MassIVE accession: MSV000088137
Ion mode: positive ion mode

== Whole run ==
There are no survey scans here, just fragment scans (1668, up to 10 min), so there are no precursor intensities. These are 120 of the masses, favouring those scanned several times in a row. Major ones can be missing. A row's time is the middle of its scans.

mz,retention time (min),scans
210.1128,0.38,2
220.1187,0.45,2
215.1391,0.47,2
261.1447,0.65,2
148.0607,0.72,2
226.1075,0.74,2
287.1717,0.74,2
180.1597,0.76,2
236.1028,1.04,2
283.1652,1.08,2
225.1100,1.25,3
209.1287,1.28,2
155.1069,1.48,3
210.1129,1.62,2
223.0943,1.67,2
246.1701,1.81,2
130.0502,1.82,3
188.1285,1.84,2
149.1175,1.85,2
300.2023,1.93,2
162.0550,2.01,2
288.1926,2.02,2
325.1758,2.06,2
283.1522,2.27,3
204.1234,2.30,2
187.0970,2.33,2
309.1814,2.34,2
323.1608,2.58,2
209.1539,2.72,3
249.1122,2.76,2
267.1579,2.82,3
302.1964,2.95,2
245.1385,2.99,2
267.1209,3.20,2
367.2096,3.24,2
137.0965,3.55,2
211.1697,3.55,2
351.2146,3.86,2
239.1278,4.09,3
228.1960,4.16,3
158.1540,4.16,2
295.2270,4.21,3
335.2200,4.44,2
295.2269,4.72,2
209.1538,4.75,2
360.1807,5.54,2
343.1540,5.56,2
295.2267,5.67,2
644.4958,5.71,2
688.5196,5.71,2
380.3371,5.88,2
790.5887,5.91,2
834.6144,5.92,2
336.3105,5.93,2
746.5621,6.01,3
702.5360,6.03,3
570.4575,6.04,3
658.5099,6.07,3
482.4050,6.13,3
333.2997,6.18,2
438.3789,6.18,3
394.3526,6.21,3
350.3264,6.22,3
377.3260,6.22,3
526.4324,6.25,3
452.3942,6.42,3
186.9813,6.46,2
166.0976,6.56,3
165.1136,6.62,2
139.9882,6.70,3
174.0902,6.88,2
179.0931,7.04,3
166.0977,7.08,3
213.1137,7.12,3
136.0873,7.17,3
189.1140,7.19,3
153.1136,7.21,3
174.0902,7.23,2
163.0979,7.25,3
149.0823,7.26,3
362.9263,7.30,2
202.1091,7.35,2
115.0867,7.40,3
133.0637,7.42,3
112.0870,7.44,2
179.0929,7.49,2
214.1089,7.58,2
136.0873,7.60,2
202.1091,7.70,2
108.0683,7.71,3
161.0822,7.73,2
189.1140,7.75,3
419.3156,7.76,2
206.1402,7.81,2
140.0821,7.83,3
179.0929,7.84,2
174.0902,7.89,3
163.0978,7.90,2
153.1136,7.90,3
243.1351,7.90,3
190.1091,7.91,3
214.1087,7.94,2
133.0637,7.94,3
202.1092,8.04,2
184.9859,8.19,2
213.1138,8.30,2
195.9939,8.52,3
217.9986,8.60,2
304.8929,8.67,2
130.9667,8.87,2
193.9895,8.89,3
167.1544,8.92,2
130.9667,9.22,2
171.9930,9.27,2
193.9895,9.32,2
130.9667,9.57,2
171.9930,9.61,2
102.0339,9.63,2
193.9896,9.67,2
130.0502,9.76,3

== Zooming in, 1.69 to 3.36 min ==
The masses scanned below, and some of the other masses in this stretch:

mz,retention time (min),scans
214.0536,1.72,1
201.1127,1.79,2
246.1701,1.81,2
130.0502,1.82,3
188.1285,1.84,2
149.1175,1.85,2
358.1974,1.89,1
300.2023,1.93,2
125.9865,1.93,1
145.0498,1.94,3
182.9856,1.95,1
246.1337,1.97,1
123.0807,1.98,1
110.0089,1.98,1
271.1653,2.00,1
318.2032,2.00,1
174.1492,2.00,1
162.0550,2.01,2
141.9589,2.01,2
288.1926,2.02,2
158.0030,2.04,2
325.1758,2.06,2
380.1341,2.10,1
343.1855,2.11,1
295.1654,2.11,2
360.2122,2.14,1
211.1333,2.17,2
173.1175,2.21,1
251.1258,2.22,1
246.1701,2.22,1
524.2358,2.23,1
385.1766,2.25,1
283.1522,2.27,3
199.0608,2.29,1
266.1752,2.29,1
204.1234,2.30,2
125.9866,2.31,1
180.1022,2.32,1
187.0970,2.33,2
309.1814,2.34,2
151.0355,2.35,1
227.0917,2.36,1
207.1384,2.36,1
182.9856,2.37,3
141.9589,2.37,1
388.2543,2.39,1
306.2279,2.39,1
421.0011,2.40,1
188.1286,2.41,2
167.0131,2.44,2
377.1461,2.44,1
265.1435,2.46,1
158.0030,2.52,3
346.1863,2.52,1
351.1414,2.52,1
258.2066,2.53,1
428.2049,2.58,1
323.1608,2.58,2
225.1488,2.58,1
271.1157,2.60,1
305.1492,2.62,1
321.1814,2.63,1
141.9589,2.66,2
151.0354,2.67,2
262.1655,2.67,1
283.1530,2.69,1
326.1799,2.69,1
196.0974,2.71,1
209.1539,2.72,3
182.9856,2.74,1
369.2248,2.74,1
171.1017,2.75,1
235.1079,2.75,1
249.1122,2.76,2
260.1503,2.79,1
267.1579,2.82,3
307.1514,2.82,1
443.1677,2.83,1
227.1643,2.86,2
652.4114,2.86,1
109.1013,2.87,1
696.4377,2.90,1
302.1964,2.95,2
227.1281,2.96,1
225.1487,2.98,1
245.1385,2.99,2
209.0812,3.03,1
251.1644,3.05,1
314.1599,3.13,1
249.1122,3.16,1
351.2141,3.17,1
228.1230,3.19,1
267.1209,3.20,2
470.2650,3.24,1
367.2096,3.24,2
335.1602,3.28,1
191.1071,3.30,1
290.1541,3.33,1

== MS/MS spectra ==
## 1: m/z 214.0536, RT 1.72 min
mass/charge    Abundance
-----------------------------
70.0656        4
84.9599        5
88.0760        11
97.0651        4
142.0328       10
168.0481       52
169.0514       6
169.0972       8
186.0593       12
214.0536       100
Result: C9H12NO3S+; most likely C9H11NO3S as [M+H]+. No structure assigned. (p = 0.79).
Peak assignments: 214.0536 C9H12NO3S+ precursor; 186.0593 C8H12NO2S+; 168.0481 C8H10NOS+; 142.0328 C6H8NOS+; 97.0651 C6H9O+; 70.0656 C4H8N+

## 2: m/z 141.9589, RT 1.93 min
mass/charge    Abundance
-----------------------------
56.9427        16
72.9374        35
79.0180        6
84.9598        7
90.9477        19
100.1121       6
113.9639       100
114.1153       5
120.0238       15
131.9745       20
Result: Reads as inorganic or metal-containing ion. (p = 0.80)

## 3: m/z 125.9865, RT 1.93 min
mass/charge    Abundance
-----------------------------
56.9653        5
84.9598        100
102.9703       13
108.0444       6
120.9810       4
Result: Reads as calcium adduct ion (CaC3H4NO2+). (p = 0.65)

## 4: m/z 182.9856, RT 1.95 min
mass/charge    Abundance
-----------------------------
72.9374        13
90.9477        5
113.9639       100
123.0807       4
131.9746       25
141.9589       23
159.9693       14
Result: Reads as inorganic or metal-containing ion. (p = 0.80)

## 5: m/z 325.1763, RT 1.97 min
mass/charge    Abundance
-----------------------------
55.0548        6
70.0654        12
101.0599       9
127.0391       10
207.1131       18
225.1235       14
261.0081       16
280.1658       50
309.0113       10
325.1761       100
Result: Best ion formula, uncertain: C16H25N2O5+. This scan alone may not settle the call.

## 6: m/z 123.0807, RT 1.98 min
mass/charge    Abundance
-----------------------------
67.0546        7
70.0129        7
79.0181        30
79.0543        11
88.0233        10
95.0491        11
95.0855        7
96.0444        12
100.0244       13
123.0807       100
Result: C8H11O+; most likely C8H10O as [M+H]+. No structure assigned. (p = 0.84).
Chance of each structure for C8H10O [M+H]+: 0.12 1-Phenylethanol, CC(O)c1ccccc1; 0.05 2-Phenylethanol, OCCc1ccccc1; 0.05 2-Methylbenzyl alcohol, Cc1ccccc1CO; 0.78 none of these
Peak assignments: 123.0807 C8H11O+ precursor; 95.0855 C7H11+; 95.0491 C6H7O+; 79.0543 C6H7+; 79.0181 C5H3O+; 67.0546 C5H7+

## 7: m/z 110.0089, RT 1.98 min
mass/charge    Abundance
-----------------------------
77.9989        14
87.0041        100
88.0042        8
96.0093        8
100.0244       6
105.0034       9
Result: Reads as magnesium adduct ion (MgC3H4NO2+). (p = 0.94)

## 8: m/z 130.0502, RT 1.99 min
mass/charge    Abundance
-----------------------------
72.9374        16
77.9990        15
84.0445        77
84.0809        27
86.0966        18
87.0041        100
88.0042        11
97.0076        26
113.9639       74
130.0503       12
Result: C5H8NO3+; most likely C5H7NO3 as [M+H]+. No structure assigned. Much of the strong signal is not assigned to this ion.

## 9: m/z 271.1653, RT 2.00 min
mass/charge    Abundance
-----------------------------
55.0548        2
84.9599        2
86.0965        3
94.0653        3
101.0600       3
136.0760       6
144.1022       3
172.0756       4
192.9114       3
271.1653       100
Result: Best ion formula, uncertain: C13H23N2O4+. This scan alone may not settle the call. (p = 0.71).
Peak assignments: 271.1653 C13H23N2O4+ precursor; 172.0756 C11H10NO+; 144.1022 C7H14NO2+; 136.0760 C8H10NO+; 101.0600 C5H9O2+; 94.0653 C6H8N+; 86.0965 C5H12N+; 55.0548 C4H7+

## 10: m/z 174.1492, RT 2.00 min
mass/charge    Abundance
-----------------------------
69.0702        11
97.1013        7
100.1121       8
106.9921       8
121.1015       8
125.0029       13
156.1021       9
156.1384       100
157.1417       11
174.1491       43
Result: [M+H]+ of C9H19NO2; best candidate, uncertain: 9-aminononanoic acid, NCCCCCCCCC(=O)O. (p = 0.65).
Chance of each structure for C9H19NO2 [M+H]+: 0.65 9-aminononanoic acid, NCCCCCCCCC(=O)O; 0.35 none of these
Peak assignments: 174.1491 C9H20NO2+ precursor; 156.1384 C9H18NO+; 121.1015 C9H13+; 100.1121 C6H14N+; 97.1013 C7H13+; 69.0702 C5H9+

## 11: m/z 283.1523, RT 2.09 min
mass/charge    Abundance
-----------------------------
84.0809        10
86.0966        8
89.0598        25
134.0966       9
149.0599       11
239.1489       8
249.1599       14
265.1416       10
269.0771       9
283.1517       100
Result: Neutral losses: H2O to 265.1416. By mass alone: 134.0966 C9H12N+, 89.0598 C4H9O2+, 86.0966 C5H12N+, 84.0809 C5H10N+.

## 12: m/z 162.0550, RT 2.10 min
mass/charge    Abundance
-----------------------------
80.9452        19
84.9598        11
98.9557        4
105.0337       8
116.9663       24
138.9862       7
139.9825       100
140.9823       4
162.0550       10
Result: Best ion formula, uncertain: C9H8NO2+. Much of the strong signal is not assigned to this ion.

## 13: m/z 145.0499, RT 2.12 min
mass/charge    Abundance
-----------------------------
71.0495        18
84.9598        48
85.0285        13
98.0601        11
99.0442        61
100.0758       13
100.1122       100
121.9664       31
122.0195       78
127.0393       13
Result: Ion formula C6H9O4+; adduct and structure open. Much of the strong signal is not assigned to this ion.

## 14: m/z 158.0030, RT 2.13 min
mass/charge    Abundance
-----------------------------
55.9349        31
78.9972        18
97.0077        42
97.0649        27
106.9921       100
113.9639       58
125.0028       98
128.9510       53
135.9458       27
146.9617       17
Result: Reads as iron adduct ion (FeC5H10O2+). This scan alone may not settle the call. (p = 0.95)

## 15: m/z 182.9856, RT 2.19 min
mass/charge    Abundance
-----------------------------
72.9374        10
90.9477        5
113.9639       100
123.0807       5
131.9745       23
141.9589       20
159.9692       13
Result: Reads as inorganic or metal-containing ion. (p = 0.80)

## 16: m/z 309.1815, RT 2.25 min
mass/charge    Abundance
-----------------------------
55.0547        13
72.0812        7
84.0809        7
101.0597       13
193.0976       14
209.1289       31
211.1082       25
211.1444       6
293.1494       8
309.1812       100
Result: C16H25N2O4+; most likely C16H24N2O4 as [M+H]+. No structure assigned. This scan alone may not settle the call. (p = 0.76).
Peak assignments: 309.1812 C16H25N2O4+ precursor; 293.1494 C15H21N2O4+; 211.1444 C11H19N2O2+; 211.1082 C10H15N2O3+; 209.1289 C11H17N2O2+; 193.0976 C10H13N2O2+; 101.0597 C5H9O2+; 84.0809 C5H10N+; 72.0812 C4H10N+; 55.0547 C4H7+

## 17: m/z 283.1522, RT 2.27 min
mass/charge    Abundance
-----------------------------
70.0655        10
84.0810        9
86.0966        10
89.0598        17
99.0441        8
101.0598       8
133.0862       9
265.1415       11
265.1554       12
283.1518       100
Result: Neutral losses: H2O to 265.1415. By mass alone: 133.0862 C6H13O3+, 101.0598 C5H9O2+, 99.0441 C5H7O2+, 89.0598 C4H9O2+, 86.0966 C5H12N+, 84.0810 C5H10N+, 70.0655 C4H8N+.

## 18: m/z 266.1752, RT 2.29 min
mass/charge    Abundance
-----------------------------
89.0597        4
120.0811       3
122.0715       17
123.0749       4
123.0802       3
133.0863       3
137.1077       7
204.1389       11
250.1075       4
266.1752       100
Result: C15H24NO3+; most likely C15H23NO3 as [M+H]+. No structure assigned. (p = 0.75).
Peak assignments: 266.1752 C15H24NO3+ precursor; 204.1389 C13H18NO+; 123.0802 C8H11O+; 120.0811 C8H10N+

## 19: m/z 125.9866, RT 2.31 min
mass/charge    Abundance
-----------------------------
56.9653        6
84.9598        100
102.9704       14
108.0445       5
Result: Reads as calcium adduct ion (CaC3H4NO2+). (p = 0.65)

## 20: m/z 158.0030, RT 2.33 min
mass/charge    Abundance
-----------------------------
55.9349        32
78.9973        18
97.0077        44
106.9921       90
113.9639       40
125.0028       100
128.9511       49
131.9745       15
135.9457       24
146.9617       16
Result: Reads as iron adduct ion (FeC5H10O2+). This scan alone may not settle the call. (p = 0.95)

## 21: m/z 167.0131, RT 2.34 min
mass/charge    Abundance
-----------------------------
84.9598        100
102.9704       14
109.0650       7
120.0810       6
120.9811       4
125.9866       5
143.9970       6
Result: Reads as calcium adduct ion (CaC5H7N2O2+). (p = 0.54)

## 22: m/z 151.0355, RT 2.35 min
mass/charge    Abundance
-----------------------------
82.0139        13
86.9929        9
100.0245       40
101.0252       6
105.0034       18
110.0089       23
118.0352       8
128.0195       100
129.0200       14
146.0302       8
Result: Reads as magnesium adduct ion (MgC5H7N2O2+). (p = 0.79)

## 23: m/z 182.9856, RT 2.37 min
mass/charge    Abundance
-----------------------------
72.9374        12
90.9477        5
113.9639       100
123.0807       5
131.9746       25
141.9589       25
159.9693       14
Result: Reads as inorganic or metal-containing ion. (p = 0.80)

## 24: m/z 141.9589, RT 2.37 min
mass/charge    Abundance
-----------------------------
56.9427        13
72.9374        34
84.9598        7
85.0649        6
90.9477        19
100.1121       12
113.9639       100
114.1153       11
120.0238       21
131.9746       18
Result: Reads as inorganic or metal-containing ion. (p = 0.80)

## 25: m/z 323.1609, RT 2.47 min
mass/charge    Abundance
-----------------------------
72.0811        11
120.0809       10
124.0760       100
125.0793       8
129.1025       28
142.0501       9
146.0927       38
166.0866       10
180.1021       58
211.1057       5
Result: Best ion formula, uncertain: C16H23N2O5+. This scan alone may not settle the call. (p = 0.78).
Peak assignments: 180.1021 C10H14NO2+; 166.0866 C9H12NO2+; 142.0501 C6H8NO3+; 129.1025 C6H13N2O+; 124.0760 C7H10NO+; 120.0809 C8H10N+; 72.0811 C4H10N+

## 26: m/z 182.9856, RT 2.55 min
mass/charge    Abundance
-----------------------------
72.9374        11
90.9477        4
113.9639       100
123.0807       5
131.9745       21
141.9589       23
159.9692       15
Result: Reads as inorganic or metal-containing ion. (p = 0.80)

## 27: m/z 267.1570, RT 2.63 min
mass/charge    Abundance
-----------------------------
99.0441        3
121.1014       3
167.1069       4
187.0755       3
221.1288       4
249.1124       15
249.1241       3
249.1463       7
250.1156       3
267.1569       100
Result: Best ion formula, uncertain: C13H24NaO4+. This scan alone may not settle the call.

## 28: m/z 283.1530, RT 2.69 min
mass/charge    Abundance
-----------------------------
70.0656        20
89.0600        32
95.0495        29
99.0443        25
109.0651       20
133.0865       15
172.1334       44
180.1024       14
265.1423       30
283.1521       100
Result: Neutral losses: H2O to 265.1423. By mass alone: 172.1334 C9H18NO2+, 133.0865 C6H13O3+, 109.0651 C7H9O+, 99.0443 C5H7O2+, 95.0495 C6H7O+, 89.0600 C4H9O2+, 70.0656 C4H8N+.

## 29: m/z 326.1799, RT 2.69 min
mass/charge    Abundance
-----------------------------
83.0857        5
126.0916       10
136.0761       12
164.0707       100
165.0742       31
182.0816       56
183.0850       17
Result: By mass alone: 136.0761 C8H10NO+, 126.0916 C7H12NO+.

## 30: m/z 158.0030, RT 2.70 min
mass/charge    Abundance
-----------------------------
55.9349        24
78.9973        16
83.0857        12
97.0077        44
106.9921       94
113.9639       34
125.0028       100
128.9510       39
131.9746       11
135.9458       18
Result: Reads as iron adduct ion (FeC5H10O2+). This scan alone may not settle the call. (p = 0.95)

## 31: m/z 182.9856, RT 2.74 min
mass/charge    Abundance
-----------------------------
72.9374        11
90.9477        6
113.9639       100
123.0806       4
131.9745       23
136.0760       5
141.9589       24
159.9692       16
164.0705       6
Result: Reads as inorganic or metal-containing ion. (p = 0.80)

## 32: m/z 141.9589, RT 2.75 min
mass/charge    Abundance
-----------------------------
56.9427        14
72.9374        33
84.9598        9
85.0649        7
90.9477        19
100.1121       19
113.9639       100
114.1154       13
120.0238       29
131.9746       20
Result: Reads as inorganic or metal-containing ion. (p = 0.80)

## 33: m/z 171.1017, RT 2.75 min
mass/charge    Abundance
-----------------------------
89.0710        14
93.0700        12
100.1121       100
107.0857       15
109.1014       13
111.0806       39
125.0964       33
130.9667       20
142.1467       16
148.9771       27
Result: C9H15O3+; most likely C9H14O3 as [M+H]+. No structure assigned. Much of the strong signal is not assigned to this ion.

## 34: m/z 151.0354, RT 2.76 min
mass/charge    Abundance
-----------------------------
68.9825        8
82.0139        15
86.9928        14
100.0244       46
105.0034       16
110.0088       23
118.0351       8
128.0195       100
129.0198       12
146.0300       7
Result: Reads as magnesium adduct ion (MgC5H7N2O2+). (p = 0.79)

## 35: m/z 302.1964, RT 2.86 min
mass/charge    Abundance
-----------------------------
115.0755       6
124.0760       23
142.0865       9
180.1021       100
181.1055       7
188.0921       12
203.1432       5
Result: Ion formula C15H28NO5+; adduct and structure open. This scan alone may not settle the call. Much of the strong signal is not assigned to this ion.

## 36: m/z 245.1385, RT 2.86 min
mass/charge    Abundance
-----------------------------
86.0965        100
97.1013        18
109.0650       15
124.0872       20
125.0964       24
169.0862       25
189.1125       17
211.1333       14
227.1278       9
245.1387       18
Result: By mass alone: 169.0862 C9H13O3+, 125.0964 C8H13O+, 124.0872 C6H10N3+, 109.0650 C7H9O+, 97.1013 C7H13+, 86.0965 C5H12N+.

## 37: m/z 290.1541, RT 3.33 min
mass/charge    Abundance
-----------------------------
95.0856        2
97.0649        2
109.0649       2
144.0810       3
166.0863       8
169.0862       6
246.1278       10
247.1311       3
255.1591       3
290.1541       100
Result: By mass alone: 169.0862 C9H13O3+, 144.0810 C10H10N+, 109.0649 C7H9O+, 97.0649 C6H9O+, 95.0856 C7H11+.

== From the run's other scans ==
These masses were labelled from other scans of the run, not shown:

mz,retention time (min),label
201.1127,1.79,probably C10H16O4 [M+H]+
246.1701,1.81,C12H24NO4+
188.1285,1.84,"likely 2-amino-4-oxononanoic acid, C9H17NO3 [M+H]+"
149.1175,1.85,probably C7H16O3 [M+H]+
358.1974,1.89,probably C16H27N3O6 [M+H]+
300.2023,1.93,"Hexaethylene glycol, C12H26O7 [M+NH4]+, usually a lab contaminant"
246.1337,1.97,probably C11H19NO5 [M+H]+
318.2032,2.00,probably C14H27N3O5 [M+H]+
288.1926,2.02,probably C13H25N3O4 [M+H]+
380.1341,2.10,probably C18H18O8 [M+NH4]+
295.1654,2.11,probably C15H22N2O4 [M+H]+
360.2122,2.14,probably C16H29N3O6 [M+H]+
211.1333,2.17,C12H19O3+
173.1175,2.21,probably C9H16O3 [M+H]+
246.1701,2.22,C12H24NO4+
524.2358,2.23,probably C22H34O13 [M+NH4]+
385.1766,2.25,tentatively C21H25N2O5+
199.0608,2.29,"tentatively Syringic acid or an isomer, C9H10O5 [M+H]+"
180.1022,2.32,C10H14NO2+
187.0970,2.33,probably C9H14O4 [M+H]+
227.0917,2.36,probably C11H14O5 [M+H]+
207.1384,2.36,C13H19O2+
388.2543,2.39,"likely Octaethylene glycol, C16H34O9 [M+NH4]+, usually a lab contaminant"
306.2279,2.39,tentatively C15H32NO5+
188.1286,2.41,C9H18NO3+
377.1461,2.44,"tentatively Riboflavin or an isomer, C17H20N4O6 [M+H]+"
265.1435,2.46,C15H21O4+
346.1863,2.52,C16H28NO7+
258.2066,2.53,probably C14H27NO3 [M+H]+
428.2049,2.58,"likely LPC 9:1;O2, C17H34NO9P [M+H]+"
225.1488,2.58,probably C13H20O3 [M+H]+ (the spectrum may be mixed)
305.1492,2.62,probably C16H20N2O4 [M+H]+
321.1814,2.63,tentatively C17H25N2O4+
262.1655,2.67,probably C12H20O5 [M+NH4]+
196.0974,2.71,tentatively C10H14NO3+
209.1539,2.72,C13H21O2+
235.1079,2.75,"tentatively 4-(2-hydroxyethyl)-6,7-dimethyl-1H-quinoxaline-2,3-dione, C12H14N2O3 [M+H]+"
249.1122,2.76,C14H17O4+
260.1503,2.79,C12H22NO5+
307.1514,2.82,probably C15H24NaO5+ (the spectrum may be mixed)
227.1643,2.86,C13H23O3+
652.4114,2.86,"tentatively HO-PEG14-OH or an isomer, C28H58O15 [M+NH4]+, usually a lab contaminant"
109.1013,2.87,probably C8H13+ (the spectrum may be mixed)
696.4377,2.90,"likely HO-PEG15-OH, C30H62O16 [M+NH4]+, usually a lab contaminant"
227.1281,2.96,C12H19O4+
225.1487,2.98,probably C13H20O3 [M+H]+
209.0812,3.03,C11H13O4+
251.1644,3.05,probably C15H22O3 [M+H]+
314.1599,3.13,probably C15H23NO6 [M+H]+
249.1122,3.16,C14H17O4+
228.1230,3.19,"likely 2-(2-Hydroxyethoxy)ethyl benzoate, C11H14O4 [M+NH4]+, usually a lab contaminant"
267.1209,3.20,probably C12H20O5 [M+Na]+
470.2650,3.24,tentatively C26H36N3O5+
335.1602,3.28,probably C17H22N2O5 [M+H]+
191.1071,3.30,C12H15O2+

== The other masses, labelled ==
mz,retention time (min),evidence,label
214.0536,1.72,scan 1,probably C9H11NO3S [M+H]+
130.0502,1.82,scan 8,probably C5H7NO3 [M+H]+ (the spectrum may be mixed)
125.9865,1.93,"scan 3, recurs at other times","probably a calcium adduct ion (perhaps background, or a peak's tail)"
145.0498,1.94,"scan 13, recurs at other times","probably C6H9O4+ (the spectrum may be mixed) (perhaps background, or a peak's tail)"
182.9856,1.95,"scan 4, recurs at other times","probably an inorganic or metal-containing ion (perhaps background, or a peak's tail)"
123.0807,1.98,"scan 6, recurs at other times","probably C8H10O [M+H]+ (perhaps background, or a peak's tail)"
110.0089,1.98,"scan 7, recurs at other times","probably a magnesium adduct ion (perhaps background, or a peak's tail)"
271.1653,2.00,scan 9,tentatively C13H23N2O4+
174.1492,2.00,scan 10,"tentatively 9-aminononanoic acid, C9H19NO2 [M+H]+"
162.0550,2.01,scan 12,tentatively C9H8NO2+ (the spectrum may be mixed)
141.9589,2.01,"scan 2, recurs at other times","probably an inorganic or metal-containing ion (perhaps background, or a peak's tail)"
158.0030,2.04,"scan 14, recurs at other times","probably an iron adduct ion (perhaps background, or a peak's tail)"
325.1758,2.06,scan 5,tentatively C16H25N2O5+
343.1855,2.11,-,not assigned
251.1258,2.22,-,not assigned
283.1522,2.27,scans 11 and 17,not assigned
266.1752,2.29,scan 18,probably C15H23NO3 [M+H]+
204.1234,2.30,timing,probably [M+NH4]+ of the molecule that gives 187.0970 (C9H14O4)
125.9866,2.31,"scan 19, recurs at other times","probably a calcium adduct ion (perhaps background, or a peak's tail)"
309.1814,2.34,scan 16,probably C16H24N2O4 [M+H]+
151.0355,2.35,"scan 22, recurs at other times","probably a magnesium adduct ion (perhaps background, or a peak's tail)"
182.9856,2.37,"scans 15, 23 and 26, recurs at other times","probably an inorganic or metal-containing ion (perhaps background, or a peak's tail)"
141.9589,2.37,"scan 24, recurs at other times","probably an inorganic or metal-containing ion (perhaps background, or a peak's tail)"
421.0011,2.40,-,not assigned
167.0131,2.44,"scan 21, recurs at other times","probably a calcium adduct ion (perhaps background, or a peak's tail)"
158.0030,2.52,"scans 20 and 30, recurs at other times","probably an iron adduct ion (perhaps background, or a peak's tail)"
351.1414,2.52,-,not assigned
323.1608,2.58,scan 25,tentatively C16H23N2O5+
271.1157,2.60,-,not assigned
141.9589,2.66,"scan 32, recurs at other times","probably an inorganic or metal-containing ion (perhaps background, or a peak's tail)"
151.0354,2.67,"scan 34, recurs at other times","probably a magnesium adduct ion (perhaps background, or a peak's tail)"
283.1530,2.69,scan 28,not assigned
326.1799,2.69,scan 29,not assigned
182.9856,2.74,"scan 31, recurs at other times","probably an inorganic or metal-containing ion (perhaps background, or a peak's tail)"
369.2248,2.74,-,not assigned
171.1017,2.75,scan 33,probably C9H14O3 [M+H]+ (the spectrum may be mixed)
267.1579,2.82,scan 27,tentatively C13H24NaO4+
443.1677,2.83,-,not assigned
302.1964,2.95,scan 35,probably C15H28NO5+ (the spectrum may be mixed)
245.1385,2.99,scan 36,not assigned
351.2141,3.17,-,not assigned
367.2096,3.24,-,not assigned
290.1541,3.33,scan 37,not assigned

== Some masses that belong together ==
- At 2.33 min, 2 masses probably come from one molecule, C9H14O4: 187.0970 [M+H]+ and 204.1234 [M+NH4]+.